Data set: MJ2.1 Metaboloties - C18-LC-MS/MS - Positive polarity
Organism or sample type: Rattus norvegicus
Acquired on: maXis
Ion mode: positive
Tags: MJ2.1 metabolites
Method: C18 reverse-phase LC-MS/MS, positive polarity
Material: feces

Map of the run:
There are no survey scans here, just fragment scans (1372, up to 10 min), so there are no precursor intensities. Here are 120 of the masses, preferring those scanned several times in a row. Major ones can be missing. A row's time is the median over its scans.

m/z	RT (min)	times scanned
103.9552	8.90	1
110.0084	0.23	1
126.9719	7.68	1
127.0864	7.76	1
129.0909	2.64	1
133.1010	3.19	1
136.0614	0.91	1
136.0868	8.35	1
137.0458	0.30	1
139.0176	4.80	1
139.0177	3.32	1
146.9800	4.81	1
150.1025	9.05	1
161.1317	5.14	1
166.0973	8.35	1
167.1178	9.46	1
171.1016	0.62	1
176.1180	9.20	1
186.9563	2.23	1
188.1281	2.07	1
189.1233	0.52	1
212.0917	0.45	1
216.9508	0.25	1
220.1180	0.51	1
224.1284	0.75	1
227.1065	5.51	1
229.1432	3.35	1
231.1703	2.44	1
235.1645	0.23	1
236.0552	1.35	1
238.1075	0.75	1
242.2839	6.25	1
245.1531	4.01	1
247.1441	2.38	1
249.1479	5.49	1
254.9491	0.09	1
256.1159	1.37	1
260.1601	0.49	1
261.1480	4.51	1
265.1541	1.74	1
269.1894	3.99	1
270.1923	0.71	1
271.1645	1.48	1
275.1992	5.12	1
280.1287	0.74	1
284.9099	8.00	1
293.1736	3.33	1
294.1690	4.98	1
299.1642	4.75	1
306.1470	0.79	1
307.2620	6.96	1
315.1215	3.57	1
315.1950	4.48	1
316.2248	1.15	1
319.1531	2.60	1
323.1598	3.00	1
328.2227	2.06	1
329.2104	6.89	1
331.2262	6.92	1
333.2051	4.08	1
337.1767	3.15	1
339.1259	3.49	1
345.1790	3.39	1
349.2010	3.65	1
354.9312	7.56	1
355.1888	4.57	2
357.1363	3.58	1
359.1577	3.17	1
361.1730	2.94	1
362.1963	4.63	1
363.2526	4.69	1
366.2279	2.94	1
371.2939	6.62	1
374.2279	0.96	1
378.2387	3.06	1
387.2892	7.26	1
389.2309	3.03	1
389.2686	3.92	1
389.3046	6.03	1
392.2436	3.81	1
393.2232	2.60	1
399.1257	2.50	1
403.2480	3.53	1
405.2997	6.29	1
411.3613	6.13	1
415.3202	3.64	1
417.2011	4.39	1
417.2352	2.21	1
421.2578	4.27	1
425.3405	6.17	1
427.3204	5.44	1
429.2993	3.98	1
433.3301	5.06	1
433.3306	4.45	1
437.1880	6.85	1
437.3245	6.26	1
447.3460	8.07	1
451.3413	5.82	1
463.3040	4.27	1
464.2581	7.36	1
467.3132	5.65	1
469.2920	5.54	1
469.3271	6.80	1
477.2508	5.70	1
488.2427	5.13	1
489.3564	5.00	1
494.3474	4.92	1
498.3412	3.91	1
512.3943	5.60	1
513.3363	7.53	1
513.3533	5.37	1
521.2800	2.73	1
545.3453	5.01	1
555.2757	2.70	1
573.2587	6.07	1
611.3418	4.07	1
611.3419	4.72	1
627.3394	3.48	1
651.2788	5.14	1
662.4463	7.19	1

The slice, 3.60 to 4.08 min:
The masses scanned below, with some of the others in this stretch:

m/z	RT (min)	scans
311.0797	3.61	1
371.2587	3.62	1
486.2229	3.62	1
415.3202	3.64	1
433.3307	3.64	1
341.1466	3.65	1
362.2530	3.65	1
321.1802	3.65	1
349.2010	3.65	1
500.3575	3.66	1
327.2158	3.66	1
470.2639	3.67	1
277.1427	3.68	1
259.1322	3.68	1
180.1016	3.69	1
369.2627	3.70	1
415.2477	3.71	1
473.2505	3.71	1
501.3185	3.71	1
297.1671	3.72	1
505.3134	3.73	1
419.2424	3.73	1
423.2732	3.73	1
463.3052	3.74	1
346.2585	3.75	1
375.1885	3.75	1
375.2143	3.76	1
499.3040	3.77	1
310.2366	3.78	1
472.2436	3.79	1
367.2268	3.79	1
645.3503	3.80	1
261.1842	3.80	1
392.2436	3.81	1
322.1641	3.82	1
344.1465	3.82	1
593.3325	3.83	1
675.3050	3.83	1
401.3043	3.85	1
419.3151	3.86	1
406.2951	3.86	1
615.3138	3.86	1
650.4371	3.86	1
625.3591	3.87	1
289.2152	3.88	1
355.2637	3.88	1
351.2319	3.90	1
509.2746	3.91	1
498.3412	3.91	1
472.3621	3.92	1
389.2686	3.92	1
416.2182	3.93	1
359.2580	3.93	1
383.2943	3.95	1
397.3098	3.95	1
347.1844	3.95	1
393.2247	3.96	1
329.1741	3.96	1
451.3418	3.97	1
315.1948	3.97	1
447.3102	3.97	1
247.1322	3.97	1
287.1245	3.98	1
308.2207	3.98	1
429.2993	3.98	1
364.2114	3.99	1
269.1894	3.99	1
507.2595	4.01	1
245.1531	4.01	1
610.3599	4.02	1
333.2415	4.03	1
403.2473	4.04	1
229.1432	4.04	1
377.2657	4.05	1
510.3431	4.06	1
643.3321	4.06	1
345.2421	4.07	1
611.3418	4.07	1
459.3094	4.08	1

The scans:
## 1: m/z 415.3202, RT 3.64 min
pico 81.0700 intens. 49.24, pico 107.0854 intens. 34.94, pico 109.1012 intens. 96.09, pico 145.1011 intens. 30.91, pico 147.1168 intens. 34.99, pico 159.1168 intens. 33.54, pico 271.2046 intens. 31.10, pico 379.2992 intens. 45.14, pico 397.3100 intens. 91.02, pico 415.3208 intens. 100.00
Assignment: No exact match. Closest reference: cholestan-6-oxo-3,5-diol (LMST01010126), CC(C)CCCC(C)C1CCC2C3CC(=O)C4(O)CC(O)CCC4(C)C3CCC12C ([M+H-H2O]+ 401.3414), shifted by +13.9793 (+O -H2). That gives C27H43O3+. The formula is firmer than the structure.
Annotated peaks: 81.0700: C6H9+ | 107.0854: C8H11+ | 109.1012: C8H13+ | 145.1011: C11H13+ | 147.1168: C11H15+ | 159.1168: C12H15+ | 379.2992: C27H39O+ | 397.3100: C27H41O2+ | 415.3208: C27H43O3+ (precursor)

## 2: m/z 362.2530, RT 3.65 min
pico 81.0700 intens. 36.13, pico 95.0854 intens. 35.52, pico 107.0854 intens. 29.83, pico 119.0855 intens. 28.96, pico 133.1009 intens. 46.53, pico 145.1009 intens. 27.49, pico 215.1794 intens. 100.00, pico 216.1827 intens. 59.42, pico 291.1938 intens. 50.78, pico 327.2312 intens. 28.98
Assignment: Likely formula C18H32O6 ([M+NH4]+, ion C18H36NO6+).
Annotated peaks: 81.0700: C6H9+ | 95.0854: C7H11+ | 107.0854: C8H11+ | 119.0855: C9H11+ | 133.1009: C10H13+ | 145.1009: C11H13+ | 215.1794: C16H23+
Ranked candidates for C18H32O6 [M+NH4]+: FA 18:2+4O, CCC(O)C1CC(O)C(C=CC(O)CCCCCCCC(=O)O)O1 0.04 | delta10-13-PhytoF, CCC1OC(C(O)C=CC(O)CCCCCCCC(=O)O)CC1O 0.04 | delta14-9-PhytoF, CCC(O)C=CC(O)C1CC(O)C(CCCCCCCC(=O)O)O1 0.03 | not listed 0.89

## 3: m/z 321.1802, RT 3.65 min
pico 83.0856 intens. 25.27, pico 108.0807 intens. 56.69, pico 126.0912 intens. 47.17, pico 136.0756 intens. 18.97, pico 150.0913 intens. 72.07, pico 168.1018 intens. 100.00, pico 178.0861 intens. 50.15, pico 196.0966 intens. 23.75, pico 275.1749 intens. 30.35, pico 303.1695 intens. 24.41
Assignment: Ion formula C17H25N2O4+; adduct and structure open.
Annotated peaks: 83.0856: C6H11+ | 108.0807: C7H10N+ | 126.0912: C7H12NO+ | 136.0756: C8H10NO+ | 150.0913: C9H12NO+ | 168.1018: C9H14NO2+ | 178.0861: C10H12NO2+ | 196.0966: C10H14NO3+ | 275.1749: C16H23N2O2+ | 303.1695: C17H23N2O3+

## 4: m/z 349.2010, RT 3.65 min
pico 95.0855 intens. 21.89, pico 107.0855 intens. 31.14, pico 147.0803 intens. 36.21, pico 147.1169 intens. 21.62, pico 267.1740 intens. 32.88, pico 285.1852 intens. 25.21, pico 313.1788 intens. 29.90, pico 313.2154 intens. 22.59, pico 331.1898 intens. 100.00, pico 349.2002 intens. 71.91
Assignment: Ion formula C20H29O5+; adduct and structure open.
Annotated peaks: 95.0855: C7H11+ | 107.0855: C8H11+ | 147.0803: C10H11O+ | 147.1169: C11H15+ | 267.1740: C19H23O+ | 285.1852: C19H25O2+ | 313.1788: C20H25O3+ | 331.1898: C20H27O4+ | 349.2002: C20H29O5+ (precursor)

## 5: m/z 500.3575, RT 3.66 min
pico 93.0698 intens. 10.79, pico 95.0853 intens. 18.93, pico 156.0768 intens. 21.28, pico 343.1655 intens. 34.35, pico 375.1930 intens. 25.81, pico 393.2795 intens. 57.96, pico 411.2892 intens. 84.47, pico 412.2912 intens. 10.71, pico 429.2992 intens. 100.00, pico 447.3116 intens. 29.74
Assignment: Likely formula C27H46O7 ([M+NH4]+, ion C27H50NO7+).
Annotated peaks: 93.0698: C7H9+ | 95.0853: C7H11+ | 411.2892: C27H39O3+ | 429.2992: C27H41O4+ | 447.3116: C27H43O5+

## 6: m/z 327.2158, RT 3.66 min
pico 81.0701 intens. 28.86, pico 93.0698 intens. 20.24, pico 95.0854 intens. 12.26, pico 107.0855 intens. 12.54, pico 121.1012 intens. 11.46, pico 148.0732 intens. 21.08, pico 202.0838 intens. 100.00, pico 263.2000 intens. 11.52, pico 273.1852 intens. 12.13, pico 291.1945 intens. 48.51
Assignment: Ion formula C18H31O5+; adduct and structure open.
Annotated peaks: 81.0701: C6H9+ | 93.0698: C7H9+ | 95.0854: C7H11+ | 107.0855: C8H11+ | 121.1012: C9H13+ | 263.2000: C17H27O2+ | 273.1852: C18H25O2+ | 291.1945: C18H27O3+

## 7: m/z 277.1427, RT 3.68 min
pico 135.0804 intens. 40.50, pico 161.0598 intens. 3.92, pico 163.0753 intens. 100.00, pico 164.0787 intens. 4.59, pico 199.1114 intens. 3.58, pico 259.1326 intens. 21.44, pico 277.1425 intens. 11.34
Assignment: Ion formula C16H21O4+; adduct and structure open.
Annotated peaks: 135.0804: C9H11O+ | 163.0753: C10H11O2+ | 259.1326: C16H19O3+ | 277.1425: C16H21O4+ (precursor)

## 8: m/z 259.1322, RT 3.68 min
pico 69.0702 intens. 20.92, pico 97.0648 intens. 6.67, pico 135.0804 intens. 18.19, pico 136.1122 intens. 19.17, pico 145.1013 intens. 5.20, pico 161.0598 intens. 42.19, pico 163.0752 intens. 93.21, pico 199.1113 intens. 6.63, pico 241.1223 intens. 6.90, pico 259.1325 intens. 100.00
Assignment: Ion formula C16H19O3+; adduct and structure open.
Annotated peaks: 69.0702: C5H9+ | 97.0648: C6H9O+ | 135.0804: C9H11O+ | 145.1013: C11H13+ | 161.0598: C10H9O2+ | 163.0752: C10H11O2+ | 199.1113: C14H15O+ | 241.1223: C16H17O2+ | 259.1325: C16H19O3+ (precursor)

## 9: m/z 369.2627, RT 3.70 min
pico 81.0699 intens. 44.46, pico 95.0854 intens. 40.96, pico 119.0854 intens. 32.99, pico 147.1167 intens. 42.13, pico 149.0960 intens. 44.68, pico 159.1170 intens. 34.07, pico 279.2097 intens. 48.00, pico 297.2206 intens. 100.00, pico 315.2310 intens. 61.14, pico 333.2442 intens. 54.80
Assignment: Likely formula C21H36O5 ([M+H]+, ion C21H37O5+).
Annotated peaks: 81.0699: C6H9+ | 95.0854: C7H11+ | 119.0854: C9H11+ | 147.1167: C11H15+ | 149.0960: C10H13O+ | 159.1170: C12H15+ | 279.2097: C21H27+ | 297.2206: C21H29O+ | 315.2310: C21H31O2+
Ranked candidates for C21H36O5 [M+H]+: Beta-Cortol, CC12CCC(O)CC1CCC1C2C(O)CC2(C)C1CCC2(O)C(O)CO 0.17 | CC(O)C1CC(O)C2(O)C3CCC4CC(O)CCC4(CO)C3CCC12C 0.04 | not listed 0.79

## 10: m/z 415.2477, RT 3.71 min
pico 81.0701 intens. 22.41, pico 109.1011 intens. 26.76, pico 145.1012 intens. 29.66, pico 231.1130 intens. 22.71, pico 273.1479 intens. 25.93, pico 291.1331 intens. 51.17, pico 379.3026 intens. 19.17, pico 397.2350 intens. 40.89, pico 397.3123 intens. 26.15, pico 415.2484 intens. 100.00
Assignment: Ion formula C25H35O5+; adduct and structure open.
Annotated peaks: 81.0701: C6H9+ | 109.1011: C8H13+ | 145.1012: C11H13+ | 273.1479: C17H21O3+ | 415.2484: C25H35O5+ (precursor)

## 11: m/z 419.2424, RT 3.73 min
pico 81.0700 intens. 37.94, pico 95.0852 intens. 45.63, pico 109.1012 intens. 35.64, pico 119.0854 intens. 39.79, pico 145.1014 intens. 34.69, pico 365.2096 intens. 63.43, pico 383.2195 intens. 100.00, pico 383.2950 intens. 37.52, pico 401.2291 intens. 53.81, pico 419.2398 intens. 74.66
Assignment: Small ions: 145.1014 C11H13+, 119.0854 C9H11+, 109.1012 C8H13+, 95.0852 C7H11+, 81.0700 C6H9+. Formula: undetermined. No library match.

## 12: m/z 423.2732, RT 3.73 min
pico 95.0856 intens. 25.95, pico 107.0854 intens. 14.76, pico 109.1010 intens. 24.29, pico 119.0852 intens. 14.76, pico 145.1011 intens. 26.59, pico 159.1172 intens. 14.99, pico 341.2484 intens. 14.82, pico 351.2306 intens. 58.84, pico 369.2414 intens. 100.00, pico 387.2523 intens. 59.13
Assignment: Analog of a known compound (CC(CCC(=O)O)C1CCC2C3C(=O)C(O)C4CC(O)CCC4(C)C3CCC12C); mass difference +15.9949, +O. So [M+H]+ of C24H38O6. Treat the relationship as a lead only.
Annotated peaks: 95.0856: C7H11+ | 107.0854: C8H11+ | 109.1010: C8H13+ | 119.0852: C9H11+ | 145.1011: C11H13+ | 159.1172: C12H15+ | 341.2484: C23H33O2+ | 351.2306: C24H31O2+ | 369.2414: C24H33O3+ | 387.2523: C24H35O4+

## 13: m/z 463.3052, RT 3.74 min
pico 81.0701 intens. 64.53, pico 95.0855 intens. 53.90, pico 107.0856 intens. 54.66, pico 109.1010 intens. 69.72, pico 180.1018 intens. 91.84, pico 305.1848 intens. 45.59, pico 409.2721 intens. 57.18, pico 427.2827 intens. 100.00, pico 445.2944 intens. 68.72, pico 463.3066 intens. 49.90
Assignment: Ion formula C27H43O6+; adduct and structure open.
Annotated peaks: 81.0701: C6H9+ | 95.0855: C7H11+ | 107.0856: C8H11+ | 109.1010: C8H13+ | 409.2721: C27H37O3+ | 427.2827: C27H39O4+ | 445.2944: C27H41O5+ | 463.3066: C27H43O6+ (precursor)

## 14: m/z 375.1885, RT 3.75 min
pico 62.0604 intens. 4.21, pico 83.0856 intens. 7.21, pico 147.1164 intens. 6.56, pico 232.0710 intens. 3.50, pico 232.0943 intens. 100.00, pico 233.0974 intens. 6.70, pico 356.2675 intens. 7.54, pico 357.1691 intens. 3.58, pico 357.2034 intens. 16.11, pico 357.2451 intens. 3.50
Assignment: Small ions: 147.1164 C11H15+, 83.0856 C6H11+. Formula: undetermined. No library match.

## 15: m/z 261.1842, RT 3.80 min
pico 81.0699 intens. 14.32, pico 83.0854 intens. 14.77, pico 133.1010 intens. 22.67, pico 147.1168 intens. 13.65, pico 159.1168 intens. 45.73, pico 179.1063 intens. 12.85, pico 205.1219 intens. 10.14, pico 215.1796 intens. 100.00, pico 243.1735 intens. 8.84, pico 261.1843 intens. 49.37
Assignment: Likely formula C17H24O2 ([M+H]+, ion C17H25O2+).
Annotated peaks: 81.0699: C6H9+ | 83.0854: C6H11+ | 133.1010: C10H13+ | 147.1168: C11H15+ | 159.1168: C12H15+ | 179.1063: C11H15O2+ | 205.1219: C13H17O2+ | 215.1796: C16H23+ | 243.1735: C17H23O+ | 261.1843: C17H25O2+ (precursor)

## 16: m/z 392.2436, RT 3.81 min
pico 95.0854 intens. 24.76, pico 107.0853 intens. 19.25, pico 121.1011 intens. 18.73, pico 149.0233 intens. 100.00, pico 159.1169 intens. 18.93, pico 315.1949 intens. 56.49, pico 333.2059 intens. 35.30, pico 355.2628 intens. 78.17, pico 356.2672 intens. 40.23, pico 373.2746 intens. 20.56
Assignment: Tentative composition C22H34NO5+.
Annotated peaks: 95.0854: C7H11+ | 107.0853: C8H11+ | 121.1011: C9H13+ | 149.0233: C8H5O3+ | 159.1169: C12H15+ | 315.1949: C20H27O3+ | 333.2059: C20H29O4+

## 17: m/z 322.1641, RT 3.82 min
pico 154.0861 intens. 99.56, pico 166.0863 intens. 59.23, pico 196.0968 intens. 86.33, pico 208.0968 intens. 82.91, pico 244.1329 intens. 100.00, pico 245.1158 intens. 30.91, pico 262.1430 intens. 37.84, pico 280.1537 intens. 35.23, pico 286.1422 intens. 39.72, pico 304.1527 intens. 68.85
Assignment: Likely formula C17H23NO5 ([M+H]+, ion C17H24NO5+).
Annotated peaks: 154.0861: C8H12NO2+ | 166.0863: C9H12NO2+ | 196.0968: C10H14NO3+ | 208.0968: C11H14NO3+ | 244.1329: C15H18NO2+ | 262.1430: C15H20NO3+ | 280.1537: C15H22NO4+

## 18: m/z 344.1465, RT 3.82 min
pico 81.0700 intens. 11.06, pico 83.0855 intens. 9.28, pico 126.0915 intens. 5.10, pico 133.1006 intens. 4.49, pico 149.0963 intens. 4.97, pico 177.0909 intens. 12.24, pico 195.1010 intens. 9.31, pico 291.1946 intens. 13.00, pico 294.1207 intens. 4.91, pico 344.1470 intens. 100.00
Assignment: Elutes with scan 17, and the two masses fit one molecule, C17H23NO5, as [M+H]+ there and [M+Na]+ here. The ion is then C17H23NNaO5+.
Annotated peaks: 81.0700: C6H9+ | 83.0855: C6H11+ | 126.0915: C7H12NO+ | 133.1006: C10H13+ | 149.0963: C10H13O+ | 177.0909: C11H13O2+ | 195.1010: C11H15O3+ | 344.1470: C17H23NNaO5+ (precursor)

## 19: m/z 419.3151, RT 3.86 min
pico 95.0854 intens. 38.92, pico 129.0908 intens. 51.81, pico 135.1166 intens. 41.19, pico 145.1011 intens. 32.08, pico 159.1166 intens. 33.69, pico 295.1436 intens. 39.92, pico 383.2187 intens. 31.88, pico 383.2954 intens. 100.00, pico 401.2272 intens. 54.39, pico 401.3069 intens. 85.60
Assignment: Ion formula C26H43O4+; adduct and structure open. Class: Steroids and steroid derivatives.
Annotated peaks: 95.0854: C7H11+ | 129.0908: C7H13O2+ | 135.1166: C10H15+ | 145.1011: C11H13+ | 159.1166: C12H15+ | 383.2954: C26H39O2+
Ranked candidates for C26H42O4 [M+H]+: C=C1C(=CC=C2CCCC3(C)C2CCC3C(O)CCCC(C)(C)O)CC(O)CC1O 0.06 | C=C1C(=CC=C2CCCC3(C)C2CCC3C(C)CCC(C)(O)CO)CC(O)CC1O 0.05 | CC(C=CC(C)C1CC(O)C2=C3CC(O)C4CC(O)CCC4(C)C3CCC21C)CO 0.03 | not listed 0.86

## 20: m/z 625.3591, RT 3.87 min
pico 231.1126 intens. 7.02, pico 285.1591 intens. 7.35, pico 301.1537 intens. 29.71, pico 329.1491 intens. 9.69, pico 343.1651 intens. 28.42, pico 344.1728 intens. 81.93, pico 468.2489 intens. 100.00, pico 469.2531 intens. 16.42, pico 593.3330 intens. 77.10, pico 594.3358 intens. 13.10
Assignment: Likely formula C34H48N4O7 ([M+H]+, ion C34H49N4O7+). Class: Tetrapyrroles and derivatives.
Annotated peaks: 231.1126: C13H15N2O2+ | 285.1591: C17H21N2O2+ | 301.1537: C17H21N2O3+ | 329.1491: C18H21N2O4+ | 343.1651: C19H23N2O4+ | 344.1728: C19H24N2O4+• | 468.2489: C26H34N3O5+ | 593.3330: C33H45N4O6+

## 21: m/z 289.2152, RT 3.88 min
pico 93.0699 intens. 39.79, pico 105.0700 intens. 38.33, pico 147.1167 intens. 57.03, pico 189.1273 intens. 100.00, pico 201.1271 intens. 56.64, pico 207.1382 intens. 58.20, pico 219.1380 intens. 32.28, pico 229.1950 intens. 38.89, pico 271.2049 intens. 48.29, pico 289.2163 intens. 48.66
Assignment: Ion formula C19H29O2+; adduct and structure open.
Annotated peaks: 93.0699: C7H9+ | 105.0700: C8H9+ | 147.1167: C11H15+ | 189.1273: C13H17O+ | 201.1271: C14H17O+ | 207.1382: C13H19O2+ | 219.1380: C14H19O2+ | 229.1950: C17H25+ | 271.2049: C19H27O+ | 289.2163: C19H29O2+ (precursor)

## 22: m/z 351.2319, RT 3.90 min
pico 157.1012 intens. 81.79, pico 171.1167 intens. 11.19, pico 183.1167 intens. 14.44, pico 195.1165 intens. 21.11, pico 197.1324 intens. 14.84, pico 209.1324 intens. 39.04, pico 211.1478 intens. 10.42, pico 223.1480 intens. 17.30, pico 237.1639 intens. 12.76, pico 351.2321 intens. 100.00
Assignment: Ion formula C24H31O2+; adduct and structure open.
Annotated peaks: 157.1012: C12H13+ | 171.1167: C13H15+ | 183.1167: C14H15+ | 195.1165: C15H15+ | 197.1324: C15H17+ | 209.1324: C16H17+ | 211.1478: C16H19+ | 223.1480: C17H19+ | 237.1639: C18H21+ | 351.2321: C24H31O2+ (precursor)

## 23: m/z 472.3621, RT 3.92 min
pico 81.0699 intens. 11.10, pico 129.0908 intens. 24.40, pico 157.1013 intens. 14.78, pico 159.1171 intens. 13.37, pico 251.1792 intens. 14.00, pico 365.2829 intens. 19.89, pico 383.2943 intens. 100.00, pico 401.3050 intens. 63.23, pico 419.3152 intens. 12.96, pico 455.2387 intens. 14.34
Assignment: Likely formula C26H46O6 ([M+NH4]+, ion C26H50NO6+). Class: Steroids and steroid derivatives.
Annotated peaks: 81.0699: C6H9+ | 129.0908: C7H13O2+ | 157.1013: C12H13+ | 159.1171: C12H15+ | 251.1792: C19H23+ | 383.2943: C26H39O2+ | 401.3050: C26H41O3+ | 419.3152: C26H43O4+

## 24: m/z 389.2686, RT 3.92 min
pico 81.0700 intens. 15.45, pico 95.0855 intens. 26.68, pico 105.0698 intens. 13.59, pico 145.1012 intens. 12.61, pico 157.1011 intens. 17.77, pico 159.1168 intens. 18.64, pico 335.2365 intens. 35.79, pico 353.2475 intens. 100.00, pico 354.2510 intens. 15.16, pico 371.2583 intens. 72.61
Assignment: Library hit: 3alpha,6beta,7beta,12alpha-Tetrahydroxy-5beta-cholan-24-oic Acid; C24H40O6; [M+H-2H2O]+; CC(CCC(=O)O)C1CCC2C3C(O)C(O)C4CC(O)CCC4(C)C3CC(O)C12C. Compound class: Steroids and steroid derivatives.
Annotated peaks: 95.0855: C7H11+ | 105.0698: C8H9+ | 145.1012: C11H13+ | 157.1011: C12H13+ | 159.1168: C12H15+ | 335.2365: C24H31O+ | 353.2475: C24H33O2+ | 371.2583: C24H35O3+

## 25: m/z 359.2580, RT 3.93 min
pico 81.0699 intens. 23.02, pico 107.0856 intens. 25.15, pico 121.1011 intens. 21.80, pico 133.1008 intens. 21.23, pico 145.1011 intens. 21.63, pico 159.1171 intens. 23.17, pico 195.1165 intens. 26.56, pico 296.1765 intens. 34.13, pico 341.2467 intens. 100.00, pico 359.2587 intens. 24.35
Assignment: Ion formula C23H35O3+; adduct and structure open. Class: Steroids and steroid derivatives.
Annotated peaks: 81.0699: C6H9+ | 107.0856: C8H11+ | 121.1011: C9H13+ | 133.1008: C10H13+ | 145.1011: C11H13+ | 159.1171: C12H15+ | 195.1165: C15H15+ | 341.2467: C23H33O2+ | 359.2587: C23H35O3+ (precursor)

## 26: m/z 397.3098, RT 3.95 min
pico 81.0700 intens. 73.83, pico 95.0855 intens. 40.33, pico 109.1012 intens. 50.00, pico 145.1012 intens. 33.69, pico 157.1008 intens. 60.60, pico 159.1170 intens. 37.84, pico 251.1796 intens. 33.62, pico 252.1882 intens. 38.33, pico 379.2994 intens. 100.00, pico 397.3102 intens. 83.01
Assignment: Ion formula C27H41O2+; adduct and structure open. Class: Steroids and steroid derivatives.
Annotated peaks: 81.0700: C6H9+ | 95.0855: C7H11+ | 109.1012: C8H13+ | 145.1012: C11H13+ | 157.1008: C12H13+ | 159.1170: C12H15+ | 251.1796: C19H23+ | 252.1882: C19H24+• | 379.2994: C27H39O+ | 397.3102: C27H41O2+ (precursor)

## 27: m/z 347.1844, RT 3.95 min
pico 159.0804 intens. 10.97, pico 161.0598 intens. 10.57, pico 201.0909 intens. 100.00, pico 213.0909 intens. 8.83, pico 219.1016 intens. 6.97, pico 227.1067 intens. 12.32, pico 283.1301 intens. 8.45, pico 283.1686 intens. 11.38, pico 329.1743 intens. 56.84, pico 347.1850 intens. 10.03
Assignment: Ion formula C20H27O5+; adduct and structure open. Class: Prenol lipids.
Annotated peaks: 159.0804: C11H11O+ | 161.0598: C10H9O2+ | 201.0909: C13H13O2+ | 213.0909: C14H13O2+ | 219.1016: C13H15O3+ | 227.1067: C15H15O2+ | 283.1686: C19H23O2+ | 329.1743: C20H25O4+ | 347.1850: C20H27O5+ (precursor)

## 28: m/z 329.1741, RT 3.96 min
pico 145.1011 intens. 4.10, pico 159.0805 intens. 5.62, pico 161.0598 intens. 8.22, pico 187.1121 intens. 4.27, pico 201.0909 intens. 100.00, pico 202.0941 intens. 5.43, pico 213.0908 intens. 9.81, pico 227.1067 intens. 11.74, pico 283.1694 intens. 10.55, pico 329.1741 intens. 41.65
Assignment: Level 3: related to the [M+H]+ ion of 1,4a-dimethyl-9-oxo-7-propan-2-yl-3,4,10,10a-tetrahydro-2H-phenanthrene-1-carboxylic acid, CC(C)c1ccc2c(c1)C(=O)CC1C(C)(C(=O)O)CCCC21C, with +O -H2 (+13.9793 Da). So [M+H]+ of C20H24O4. Most simply CH2 oxidized to a carbonyl, position undetermined. Treat the relationship as a lead only.
Annotated peaks: 161.0598: C10H9O2+ | 187.1121: C13H15O+ | 201.0909: C13H13O2+ | 213.0908: C14H13O2+ | 227.1067: C15H15O2+ | 283.1694: C19H23O2+ | 329.1741: C20H25O4+ (precursor)

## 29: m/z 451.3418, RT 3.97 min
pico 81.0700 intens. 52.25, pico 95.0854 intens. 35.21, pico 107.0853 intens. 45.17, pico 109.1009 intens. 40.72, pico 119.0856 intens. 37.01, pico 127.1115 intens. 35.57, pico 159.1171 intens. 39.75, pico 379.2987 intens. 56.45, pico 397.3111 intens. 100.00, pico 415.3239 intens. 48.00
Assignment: Likely formula C27H46O5 ([M+H]+, ion C27H47O5+). Class: Steroids and steroid derivatives.
Annotated peaks: 81.0700: C6H9+ | 95.0854: C7H11+ | 107.0853: C8H11+ | 109.1009: C8H13+ | 119.0856: C9H11+ | 127.1115: C8H15O+ | 159.1171: C12H15+ | 379.2987: C27H39O+ | 397.3111: C27H41O2+

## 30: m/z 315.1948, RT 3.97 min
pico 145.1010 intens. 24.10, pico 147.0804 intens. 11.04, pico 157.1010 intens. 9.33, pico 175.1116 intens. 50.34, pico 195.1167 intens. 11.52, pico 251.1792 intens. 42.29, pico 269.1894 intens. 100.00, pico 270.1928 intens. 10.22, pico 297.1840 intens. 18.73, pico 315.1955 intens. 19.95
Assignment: Ion formula C20H27O3+; adduct and structure open.
Annotated peaks: 145.1010: C11H13+ | 147.0804: C10H11O+ | 157.1010: C12H13+ | 175.1116: C12H15O+ | 195.1167: C15H15+ | 251.1792: C19H23+ | 269.1894: C19H25O+ | 297.1840: C20H25O2+ | 315.1955: C20H27O3+ (precursor)

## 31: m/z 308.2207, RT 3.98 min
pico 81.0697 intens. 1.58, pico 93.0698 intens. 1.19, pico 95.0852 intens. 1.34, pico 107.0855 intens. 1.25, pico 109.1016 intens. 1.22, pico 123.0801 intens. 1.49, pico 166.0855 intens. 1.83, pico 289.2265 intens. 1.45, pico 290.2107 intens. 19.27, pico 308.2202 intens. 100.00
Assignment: Ion formula C18H30NO3+; adduct and structure open.
Annotated peaks: 81.0697: C6H9+ | 93.0698: C7H9+ | 95.0852: C7H11+ | 107.0855: C8H11+ | 109.1016: C8H13+ | 123.0801: C8H11O+ | 166.0855: C9H12NO2+ | 290.2107: C18H28NO2+ | 308.2202: C18H30NO3+ (precursor)

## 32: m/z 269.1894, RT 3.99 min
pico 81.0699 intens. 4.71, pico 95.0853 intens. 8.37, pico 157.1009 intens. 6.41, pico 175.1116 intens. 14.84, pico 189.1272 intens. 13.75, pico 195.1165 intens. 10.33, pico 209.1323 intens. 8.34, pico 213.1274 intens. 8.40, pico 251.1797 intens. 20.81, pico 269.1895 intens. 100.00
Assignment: Ion formula C19H25O+; adduct and structure open.
Annotated peaks: 81.0699: C6H9+ | 95.0853: C7H11+ | 157.1009: C12H13+ | 175.1116: C12H15O+ | 189.1272: C13H17O+ | 195.1165: C15H15+ | 209.1323: C16H17+ | 213.1274: C15H17O+ | 251.1797: C19H23+ | 269.1895: C19H25O+ (precursor)

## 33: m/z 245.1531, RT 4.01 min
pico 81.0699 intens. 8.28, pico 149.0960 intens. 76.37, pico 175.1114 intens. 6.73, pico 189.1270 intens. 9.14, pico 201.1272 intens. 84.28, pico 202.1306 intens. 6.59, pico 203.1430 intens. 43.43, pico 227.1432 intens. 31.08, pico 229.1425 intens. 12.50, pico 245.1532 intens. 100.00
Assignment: Ion formula C16H21O2+; adduct and structure open.
Annotated peaks: 81.0699: C6H9+ | 149.0960: C10H13O+ | 175.1114: C12H15O+ | 189.1270: C13H17O+ | 201.1272: C14H17O+ | 203.1430: C14H19O+ | 227.1432: C16H19O+ | 245.1532: C16H21O2+ (precursor)

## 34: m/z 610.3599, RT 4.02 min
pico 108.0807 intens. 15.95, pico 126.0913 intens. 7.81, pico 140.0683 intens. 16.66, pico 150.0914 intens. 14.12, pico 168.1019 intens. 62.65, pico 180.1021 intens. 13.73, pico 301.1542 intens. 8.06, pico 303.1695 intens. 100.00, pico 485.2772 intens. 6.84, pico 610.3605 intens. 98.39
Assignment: Tentatively Urobilinogen, CCC1=C(C)C(Cc2[nH]c(Cc3[nH]c(CC4NC(=O)C(C)=C4CC)c(C)c3CCC(=O)O)c(CCC(=O)O)c2C)NC1=O (C33H44N4O6, [M+NH4]+). Class: Tetrapyrroles and derivatives.
Annotated peaks: 108.0807: C7H10N+ | 126.0913: C7H12NO+ | 140.0683: C5H8N4O+• | 150.0914: C9H12NO+ | 168.1019: C9H14NO2+ | 180.1021: C10H14NO2+ | 301.1542: C17H21N2O3+ | 303.1695: C17H23N2O3+ | 610.3605: C33H48N5O6+ (precursor)
Ranked candidates for C33H44N4O6 [M+NH4]+: Urobilinogen, CCC1=C(C)C(Cc2[nH]c(Cc3[nH]c(CC4NC(=O)C(C)=C4CC)c(C)c3CCC(=O)O)c(CCC(=O)O)c2C)NC1=O 0.69 | not listed 0.31

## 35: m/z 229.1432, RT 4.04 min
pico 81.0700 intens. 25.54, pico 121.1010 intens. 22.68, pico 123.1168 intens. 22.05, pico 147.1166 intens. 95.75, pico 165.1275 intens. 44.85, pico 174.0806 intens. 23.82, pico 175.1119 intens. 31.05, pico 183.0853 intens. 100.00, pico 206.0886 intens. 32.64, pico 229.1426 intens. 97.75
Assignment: A weak lead: FA 12:2;O2, C12H20O4, [M+H]+.
Annotated peaks: 81.0700: C6H9+ | 121.1010: C9H13+ | 123.1168: C9H15+ | 147.1166: C11H15+ | 165.1275: C11H17O+ | 175.1119: C12H15O+ | 229.1426: C12H21O4+ (precursor)

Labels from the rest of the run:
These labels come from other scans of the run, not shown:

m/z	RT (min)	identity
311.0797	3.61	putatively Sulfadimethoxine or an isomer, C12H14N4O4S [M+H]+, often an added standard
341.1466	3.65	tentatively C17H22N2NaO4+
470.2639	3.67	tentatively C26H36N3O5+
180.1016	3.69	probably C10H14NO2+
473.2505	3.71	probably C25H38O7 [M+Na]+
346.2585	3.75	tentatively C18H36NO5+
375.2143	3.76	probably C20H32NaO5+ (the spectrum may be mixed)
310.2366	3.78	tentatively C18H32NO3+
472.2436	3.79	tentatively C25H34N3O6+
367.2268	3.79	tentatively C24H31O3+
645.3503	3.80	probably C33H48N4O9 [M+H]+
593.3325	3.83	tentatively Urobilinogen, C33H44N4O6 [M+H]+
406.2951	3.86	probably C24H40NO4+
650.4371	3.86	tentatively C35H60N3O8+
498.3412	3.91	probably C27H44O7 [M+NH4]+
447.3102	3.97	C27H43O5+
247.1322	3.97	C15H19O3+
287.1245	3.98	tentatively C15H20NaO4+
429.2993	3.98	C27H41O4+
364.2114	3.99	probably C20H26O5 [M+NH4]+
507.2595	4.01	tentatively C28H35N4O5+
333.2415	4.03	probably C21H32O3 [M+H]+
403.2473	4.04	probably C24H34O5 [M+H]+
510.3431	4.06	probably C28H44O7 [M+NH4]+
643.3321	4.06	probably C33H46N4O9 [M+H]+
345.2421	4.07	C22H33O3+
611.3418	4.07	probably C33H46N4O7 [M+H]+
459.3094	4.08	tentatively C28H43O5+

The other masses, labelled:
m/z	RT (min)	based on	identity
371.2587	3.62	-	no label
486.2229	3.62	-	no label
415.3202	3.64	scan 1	C27H43O3+
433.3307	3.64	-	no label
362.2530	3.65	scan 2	probably C18H32O6 [M+NH4]+
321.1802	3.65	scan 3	C17H25N2O4+
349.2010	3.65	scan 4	C20H29O5+
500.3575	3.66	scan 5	probably C27H46O7 [M+NH4]+
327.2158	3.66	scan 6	C18H31O5+
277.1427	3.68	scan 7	C16H21O4+
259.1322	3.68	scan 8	C16H19O3+
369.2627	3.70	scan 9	probably C21H36O5 [M+H]+
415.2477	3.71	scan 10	C25H35O5+
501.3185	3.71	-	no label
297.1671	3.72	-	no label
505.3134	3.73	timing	probably [M+Na]+ of the molecule that gives 500.3575 (C27H46O7)
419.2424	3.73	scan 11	no label
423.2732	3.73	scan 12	probably C24H38O6 [M+H]+
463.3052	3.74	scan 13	C27H43O6+
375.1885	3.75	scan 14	no label
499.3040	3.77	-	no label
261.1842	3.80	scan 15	probably C17H24O2 [M+H]+
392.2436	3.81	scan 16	tentatively C22H34NO5+
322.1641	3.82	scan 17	probably C17H23NO5 [M+H]+
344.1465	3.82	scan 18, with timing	probably [M+Na]+ of the molecule that gives 322.1641 (C17H23NO5)
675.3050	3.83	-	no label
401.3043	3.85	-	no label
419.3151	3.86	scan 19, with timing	probably [M+H-2H2O]+ of the molecule that gives 472.3621 (C26H46O6)
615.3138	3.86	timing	probably [M+Na]+ of the molecule that gives 593.3325 (tentatively Urobilinogen)
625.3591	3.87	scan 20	probably C34H48N4O7 [M+H]+
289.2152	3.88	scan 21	C19H29O2+
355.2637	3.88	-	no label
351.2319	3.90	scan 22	C24H31O2+
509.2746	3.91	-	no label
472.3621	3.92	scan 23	probably C26H46O6 [M+NH4]+
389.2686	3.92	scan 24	putatively 3alpha,6beta,7beta,12alpha-Tetrahydroxy-5beta-cholan-24-oic Acid, C24H40O6 [M+H-2H2O]+
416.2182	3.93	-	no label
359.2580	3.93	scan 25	C23H35O3+
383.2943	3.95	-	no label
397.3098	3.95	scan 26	C27H41O2+
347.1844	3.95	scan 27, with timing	probably [M+H]+ of the molecule that gives 364.2114 (C20H26O5)
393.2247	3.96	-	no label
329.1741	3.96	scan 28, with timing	probably [M+H-H2O]+ of the molecule that gives 364.2114 (C20H26O5)
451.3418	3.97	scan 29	probably C27H46O5 [M+H]+
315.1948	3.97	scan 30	C20H27O3+
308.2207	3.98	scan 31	C18H30NO3+
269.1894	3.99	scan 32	C19H25O+
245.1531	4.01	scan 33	C16H21O2+
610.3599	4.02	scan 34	tentatively Urobilinogen, C33H44N4O6 [M+NH4]+
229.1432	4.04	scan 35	tentatively FA 12:2;O2, C12H20O4 [M+H]+
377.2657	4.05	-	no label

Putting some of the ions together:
- At 3.66 min, 2 masses probably come from one molecule, C27H46O7: 500.3575 [M+NH4]+ and 505.3134 [M+Na]+.
- At 3.82 min, 2 masses probably come from one molecule, C17H23NO5: 322.1641 [M+H]+ and 344.1465 [M+Na]+.
- At 3.83 min, 2 masses probably come from one molecule, tentatively Urobilinogen (C33H44N4O6): 593.3325 [M+H]+ and 615.3138 [M+Na]+.
- At 3.92 min, 2 masses probably come from one molecule, C26H46O6: 472.3621 [M+NH4]+ and 419.3151 [M+H-2H2O]+.
- At 3.99 min, 3 masses probably come from one molecule, C20H26O5: 364.2114 [M+NH4]+, 347.1844 [M+H]+ and 329.1741 [M+H-H2O]+.